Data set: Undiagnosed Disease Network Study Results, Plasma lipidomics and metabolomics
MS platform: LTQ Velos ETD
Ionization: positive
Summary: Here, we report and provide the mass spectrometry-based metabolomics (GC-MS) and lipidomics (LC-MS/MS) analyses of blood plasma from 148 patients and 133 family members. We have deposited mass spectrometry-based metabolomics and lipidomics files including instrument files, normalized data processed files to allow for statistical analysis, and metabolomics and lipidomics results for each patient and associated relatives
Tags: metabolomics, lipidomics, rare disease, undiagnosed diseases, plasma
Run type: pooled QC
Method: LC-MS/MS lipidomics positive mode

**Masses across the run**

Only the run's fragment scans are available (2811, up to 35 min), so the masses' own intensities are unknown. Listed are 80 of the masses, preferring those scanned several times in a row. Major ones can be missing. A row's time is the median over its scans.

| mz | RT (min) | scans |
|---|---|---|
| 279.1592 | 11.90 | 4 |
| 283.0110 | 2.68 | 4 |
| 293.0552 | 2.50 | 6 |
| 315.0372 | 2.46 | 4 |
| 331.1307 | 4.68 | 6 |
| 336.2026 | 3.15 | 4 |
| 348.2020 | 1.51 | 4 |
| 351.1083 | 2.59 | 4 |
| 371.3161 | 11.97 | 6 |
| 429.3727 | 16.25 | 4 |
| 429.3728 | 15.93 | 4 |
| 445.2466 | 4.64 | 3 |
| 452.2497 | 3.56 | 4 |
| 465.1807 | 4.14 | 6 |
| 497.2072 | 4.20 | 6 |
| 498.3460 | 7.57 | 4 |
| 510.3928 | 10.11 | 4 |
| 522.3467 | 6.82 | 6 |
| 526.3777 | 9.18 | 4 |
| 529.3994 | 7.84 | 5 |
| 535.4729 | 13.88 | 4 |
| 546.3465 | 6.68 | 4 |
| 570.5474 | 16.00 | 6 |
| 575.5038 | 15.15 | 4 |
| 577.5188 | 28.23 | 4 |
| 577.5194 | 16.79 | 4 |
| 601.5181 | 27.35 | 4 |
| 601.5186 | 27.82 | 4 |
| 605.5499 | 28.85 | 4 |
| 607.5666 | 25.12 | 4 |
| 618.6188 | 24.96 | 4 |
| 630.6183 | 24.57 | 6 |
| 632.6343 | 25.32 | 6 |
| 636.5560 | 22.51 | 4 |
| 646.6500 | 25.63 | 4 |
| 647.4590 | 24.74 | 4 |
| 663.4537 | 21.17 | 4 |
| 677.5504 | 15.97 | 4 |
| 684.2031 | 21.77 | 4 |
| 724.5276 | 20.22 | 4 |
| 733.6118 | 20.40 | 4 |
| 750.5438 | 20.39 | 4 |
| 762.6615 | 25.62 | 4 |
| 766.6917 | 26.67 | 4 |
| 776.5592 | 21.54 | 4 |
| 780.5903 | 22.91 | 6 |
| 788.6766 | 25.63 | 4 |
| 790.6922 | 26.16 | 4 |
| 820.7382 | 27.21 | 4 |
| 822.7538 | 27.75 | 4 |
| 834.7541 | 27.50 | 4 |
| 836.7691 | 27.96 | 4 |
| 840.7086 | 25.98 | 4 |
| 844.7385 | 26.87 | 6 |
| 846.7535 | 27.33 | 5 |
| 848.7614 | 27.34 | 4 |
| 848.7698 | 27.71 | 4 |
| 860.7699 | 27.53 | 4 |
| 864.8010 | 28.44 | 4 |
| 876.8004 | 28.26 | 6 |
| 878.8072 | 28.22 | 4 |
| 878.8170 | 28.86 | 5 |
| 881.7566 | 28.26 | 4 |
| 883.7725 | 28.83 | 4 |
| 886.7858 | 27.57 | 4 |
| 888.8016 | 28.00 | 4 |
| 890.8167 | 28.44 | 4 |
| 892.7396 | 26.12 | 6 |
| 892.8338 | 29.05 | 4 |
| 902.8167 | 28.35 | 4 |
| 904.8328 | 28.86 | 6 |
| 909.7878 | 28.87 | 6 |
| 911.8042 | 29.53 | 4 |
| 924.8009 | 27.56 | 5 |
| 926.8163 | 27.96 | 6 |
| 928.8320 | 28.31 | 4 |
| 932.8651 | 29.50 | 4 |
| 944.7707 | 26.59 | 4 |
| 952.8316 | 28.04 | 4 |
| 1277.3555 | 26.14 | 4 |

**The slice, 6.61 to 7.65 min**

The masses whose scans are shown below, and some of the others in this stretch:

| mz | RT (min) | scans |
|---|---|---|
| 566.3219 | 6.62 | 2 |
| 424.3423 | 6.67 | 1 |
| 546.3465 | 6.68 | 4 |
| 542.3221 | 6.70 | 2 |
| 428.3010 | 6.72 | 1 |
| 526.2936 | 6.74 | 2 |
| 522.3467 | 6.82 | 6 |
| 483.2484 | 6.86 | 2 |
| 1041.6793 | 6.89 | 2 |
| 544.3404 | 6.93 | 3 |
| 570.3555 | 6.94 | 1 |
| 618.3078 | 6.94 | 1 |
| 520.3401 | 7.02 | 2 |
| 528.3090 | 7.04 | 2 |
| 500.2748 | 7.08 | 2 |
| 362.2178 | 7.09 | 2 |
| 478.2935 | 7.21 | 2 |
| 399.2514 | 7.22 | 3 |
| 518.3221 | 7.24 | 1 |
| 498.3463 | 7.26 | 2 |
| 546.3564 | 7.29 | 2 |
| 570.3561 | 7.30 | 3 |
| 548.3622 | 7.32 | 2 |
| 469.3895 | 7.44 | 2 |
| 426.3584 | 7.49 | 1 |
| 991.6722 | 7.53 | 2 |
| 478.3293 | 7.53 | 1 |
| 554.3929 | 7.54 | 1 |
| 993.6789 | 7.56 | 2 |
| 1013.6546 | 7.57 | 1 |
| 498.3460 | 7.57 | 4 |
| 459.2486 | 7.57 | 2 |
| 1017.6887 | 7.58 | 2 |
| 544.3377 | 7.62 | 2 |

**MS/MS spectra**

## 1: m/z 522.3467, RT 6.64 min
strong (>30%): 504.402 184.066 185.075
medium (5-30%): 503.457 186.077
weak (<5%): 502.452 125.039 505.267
Tentative composition C26H51NO7P+. What was isolated is the M+2 isotope of that ion.

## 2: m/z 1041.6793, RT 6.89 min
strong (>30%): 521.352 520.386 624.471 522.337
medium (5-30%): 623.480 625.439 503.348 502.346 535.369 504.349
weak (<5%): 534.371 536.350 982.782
Tentative composition C52H101N2O14P2+. What was isolated is the M+2 isotope of that ion.

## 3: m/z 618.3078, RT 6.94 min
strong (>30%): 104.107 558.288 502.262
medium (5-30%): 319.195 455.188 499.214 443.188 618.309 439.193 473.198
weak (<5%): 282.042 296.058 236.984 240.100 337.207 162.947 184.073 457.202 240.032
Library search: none. No formula scored well. Losses from the precursor: C2H4O2 to 558.288. Low-mass fragments fit 104.107 C5H14NO+.

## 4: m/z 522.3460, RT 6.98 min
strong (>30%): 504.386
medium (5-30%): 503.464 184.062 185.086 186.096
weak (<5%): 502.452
Tentative composition C26H51NO7P+. What was isolated is the M+2 isotope of that ion.

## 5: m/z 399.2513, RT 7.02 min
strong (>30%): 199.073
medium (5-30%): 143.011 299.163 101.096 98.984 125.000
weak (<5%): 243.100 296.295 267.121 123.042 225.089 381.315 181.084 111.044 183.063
Tentative: Tri(butoxyethyl)phosphate (C18H39O7P, [M+H]+), CCCCOCCOP(=O)(OCCOCCCC)OCCOCCCC, or a close isomer.
Fragment ions:
  98.984 = H4O4P+
  101.096 = C6H13O+
  125.000 = C2H6O4P+
  143.011 = C2H8O5P+
  199.073 = C6H16O5P+
  225.089 = C8H18O5P+
  243.100 = C8H20O6P+
  299.163 = C12H28O6P+

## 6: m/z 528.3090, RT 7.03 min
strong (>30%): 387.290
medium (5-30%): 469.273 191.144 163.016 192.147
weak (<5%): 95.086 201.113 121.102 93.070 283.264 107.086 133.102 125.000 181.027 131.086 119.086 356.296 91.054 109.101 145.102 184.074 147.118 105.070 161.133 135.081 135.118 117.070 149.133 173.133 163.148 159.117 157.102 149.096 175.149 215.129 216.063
[M+H]+ of LPE 22:5, C27H46NO7P (rule-based lipid annotation).
Fragment ions:
  93.070 = C7H9+
  95.086 = C7H11+
  107.086 = C8H11+
  121.102 = C9H13+
  133.102 = C10H13+
  163.016 = C5H8O4P+
  191.144 = C13H19O+
  201.113 = C10H17O4+
  283.264 = C18H35O2+
  387.290 = C25H39O3+
  469.273 = C25H42O6P+ loss of C2H5NO

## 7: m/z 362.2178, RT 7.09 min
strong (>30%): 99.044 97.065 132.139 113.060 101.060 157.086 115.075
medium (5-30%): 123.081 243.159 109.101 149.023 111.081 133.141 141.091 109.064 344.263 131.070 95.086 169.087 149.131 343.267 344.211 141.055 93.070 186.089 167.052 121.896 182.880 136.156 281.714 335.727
Ion formula C17H32NO7+; adduct and structure open.
Fragment ions:
  93.070 = C7H9+
  95.086 = C7H11+
  97.065 = C6H9O+
  99.044 = C5H7O2+
  101.060 = C5H9O2+
  109.064 = C7H9O+
  109.101 = C8H13+
  111.081 = C7H11O+
  113.060 = C6H9O2+
  115.075 = C6H11O2+
  123.081 = C8H11O+
  131.070 = C6H11O3+
  141.055 = C7H9O3+
  141.091 = C8H13O2+
  149.023 = C8H5O3+
  157.086 = C8H13O3+
  243.159 = C13H23O4+

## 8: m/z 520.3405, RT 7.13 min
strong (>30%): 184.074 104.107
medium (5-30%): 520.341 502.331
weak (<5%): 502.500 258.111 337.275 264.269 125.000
lysophosphatidylcholine; LPC 18:2; C26H50NO7P; [M+H]+. Double-bond position and branching are not determined.
Fragment ions:
  104.107 = C5H14NO+
  184.074 = C5H15NO4P+
  502.331 = C26H49NO6P+ loss of H2O
  520.341 = C26H51NO7P+ precursor

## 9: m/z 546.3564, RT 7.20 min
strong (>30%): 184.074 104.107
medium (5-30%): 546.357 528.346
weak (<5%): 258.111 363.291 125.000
LPC 20:3, C28H52NO7P, [M+H]+; lysophosphatidylcholine by its class-specific fragments. The chain is known only by its carbons and double bonds.
Fragment ions:
  104.107 = C5H14NO+
  184.074 = C5H15NO4P+
  528.346 = C28H51NO6P+ loss of H2O
  546.357 = C28H53NO7P+ precursor

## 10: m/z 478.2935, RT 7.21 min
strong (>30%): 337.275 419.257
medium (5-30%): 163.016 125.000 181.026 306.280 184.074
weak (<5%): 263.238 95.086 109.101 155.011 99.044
Ion formula C23H45NO7P+; adduct and structure open.
Fragment ions:
  95.086 = C7H11+
  125.000 = C2H6O4P+
  163.016 = C5H8O4P+
  181.026 = C5H10O5P+
  184.074 = C5H15NO4P+
  263.238 = C18H31O+
  306.280 = C20H36NO+
  337.275 = C21H37O3+
  419.257 = C21H40O6P+ loss of C2H5NO

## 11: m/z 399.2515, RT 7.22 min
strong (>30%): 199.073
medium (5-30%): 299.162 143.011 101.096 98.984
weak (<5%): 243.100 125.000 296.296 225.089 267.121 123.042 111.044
Putatively Tri(butoxyethyl)phosphate (C18H39O7P, [M+H]+): CCCCOCCOP(=O)(OCCOCCCC)OCCOCCCC.
Fragment ions:
  98.984 = H4O4P+
  101.096 = C6H13O+ (piece *CCOCCCC)
  125.000 = C2H6O4P+
  143.011 = C2H8O5P+
  199.073 = C6H16O5P+
  225.089 = C8H18O5P+
  243.100 = C8H20O6P+
  299.162 = C12H28O6P+ (piece *OP(=O)(OCCOCCCC)OCCOCCCC)

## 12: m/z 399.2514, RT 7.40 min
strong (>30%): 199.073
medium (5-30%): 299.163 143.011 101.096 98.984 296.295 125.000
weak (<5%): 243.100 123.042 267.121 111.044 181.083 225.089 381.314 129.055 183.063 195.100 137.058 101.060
[M+H]+ of C18H39O7P. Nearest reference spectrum Tri(butoxyethyl)phosphate, CCCCOCCOP(=O)(OCCOCCCC)OCCOCCCC; the fit is partial, so an isomer is as likely.
Fragment ions:
  98.984 = H4O4P+
  101.096 = C6H13O+
  125.000 = C2H6O4P+
  143.011 = C2H8O5P+
  199.073 = C6H16O5P+
  225.089 = C8H18O5P+
  243.100 = C8H20O6P+
  299.163 = C12H28O6P+

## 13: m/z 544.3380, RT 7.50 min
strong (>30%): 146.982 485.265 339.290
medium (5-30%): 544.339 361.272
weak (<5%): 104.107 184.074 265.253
Likely formula C26H52NO7P ([M+Na]+, ion C26H52NNaO7P+). Likely class: Glycerophospholipids.
Fragment ions:
  146.982 = C2H5NaO4P+
  339.290 = C21H39O3+
  361.272 = C21H38NaO3+
  485.265 = C23H43NaO7P+ loss of C3H9N
  544.339 = C26H52NNaO7P+ precursor

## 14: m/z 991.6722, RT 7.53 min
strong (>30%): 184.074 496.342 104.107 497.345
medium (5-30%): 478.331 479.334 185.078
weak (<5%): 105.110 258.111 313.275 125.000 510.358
Ion formula C48H101N2O14P2+; adduct and structure open.
Fragment ions:
  104.107 = C5H14NO+
  184.074 = C5H15NO4P+

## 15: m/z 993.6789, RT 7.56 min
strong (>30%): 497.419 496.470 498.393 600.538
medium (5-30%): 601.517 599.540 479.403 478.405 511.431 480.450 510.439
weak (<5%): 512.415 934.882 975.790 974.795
Tentative composition C48H101N2O14P2+. What was isolated is the M+2 isotope of that ion.

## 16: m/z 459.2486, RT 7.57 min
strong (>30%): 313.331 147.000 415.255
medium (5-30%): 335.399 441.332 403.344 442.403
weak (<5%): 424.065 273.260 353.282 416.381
Tentative composition C21H41NaO7P+. This scan alone may not settle the call.

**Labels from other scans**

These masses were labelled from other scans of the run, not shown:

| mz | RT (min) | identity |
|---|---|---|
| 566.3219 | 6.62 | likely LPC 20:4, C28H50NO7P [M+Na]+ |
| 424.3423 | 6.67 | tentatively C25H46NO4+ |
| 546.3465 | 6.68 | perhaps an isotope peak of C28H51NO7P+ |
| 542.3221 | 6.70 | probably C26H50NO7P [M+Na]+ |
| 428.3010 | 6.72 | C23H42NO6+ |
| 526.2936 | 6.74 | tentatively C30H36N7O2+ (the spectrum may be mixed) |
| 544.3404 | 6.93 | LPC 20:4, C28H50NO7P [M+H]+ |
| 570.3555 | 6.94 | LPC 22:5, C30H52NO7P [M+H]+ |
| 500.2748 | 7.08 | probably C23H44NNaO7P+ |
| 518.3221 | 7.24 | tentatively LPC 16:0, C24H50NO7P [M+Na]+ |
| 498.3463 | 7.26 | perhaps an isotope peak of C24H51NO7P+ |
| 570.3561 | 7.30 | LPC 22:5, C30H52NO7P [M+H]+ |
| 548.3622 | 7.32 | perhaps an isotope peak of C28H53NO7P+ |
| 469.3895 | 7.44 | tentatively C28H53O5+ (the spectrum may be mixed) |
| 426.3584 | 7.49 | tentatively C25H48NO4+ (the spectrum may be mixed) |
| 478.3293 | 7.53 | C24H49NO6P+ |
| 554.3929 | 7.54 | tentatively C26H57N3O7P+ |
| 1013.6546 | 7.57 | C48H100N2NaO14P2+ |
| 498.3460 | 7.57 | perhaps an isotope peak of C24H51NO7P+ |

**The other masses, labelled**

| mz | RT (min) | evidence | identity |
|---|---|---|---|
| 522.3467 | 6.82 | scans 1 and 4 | perhaps an isotope peak of C26H51NO7P+ |
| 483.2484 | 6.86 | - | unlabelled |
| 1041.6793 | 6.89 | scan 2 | perhaps an isotope peak of C52H101N2O14P2+ |
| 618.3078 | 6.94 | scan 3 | unlabelled |
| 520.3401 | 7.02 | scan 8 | LPC 18:2, C26H50NO7P [M+H]+ |
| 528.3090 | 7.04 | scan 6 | LPE 22:5, C27H46NO7P [M+H]+ |
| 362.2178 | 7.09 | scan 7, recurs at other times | C17H32NO7+ (perhaps background, or a peak's tail) |
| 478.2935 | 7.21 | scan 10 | C23H45NO7P+ |
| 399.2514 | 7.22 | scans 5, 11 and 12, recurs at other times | putatively Tri(butoxyethyl)phosphate, C18H39O7P [M+H]+, usually a lab contaminant (perhaps background, or a peak's tail) |
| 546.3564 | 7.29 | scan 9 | LPC 20:3, C28H52NO7P [M+H]+ |
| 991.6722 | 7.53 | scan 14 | C48H101N2O14P2+ |
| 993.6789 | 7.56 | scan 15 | perhaps an isotope peak of C48H101N2O14P2+ |
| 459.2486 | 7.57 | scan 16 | tentatively C21H41NaO7P+ |
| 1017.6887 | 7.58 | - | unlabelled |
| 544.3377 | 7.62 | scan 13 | probably C26H52NO7P [M+Na]+ |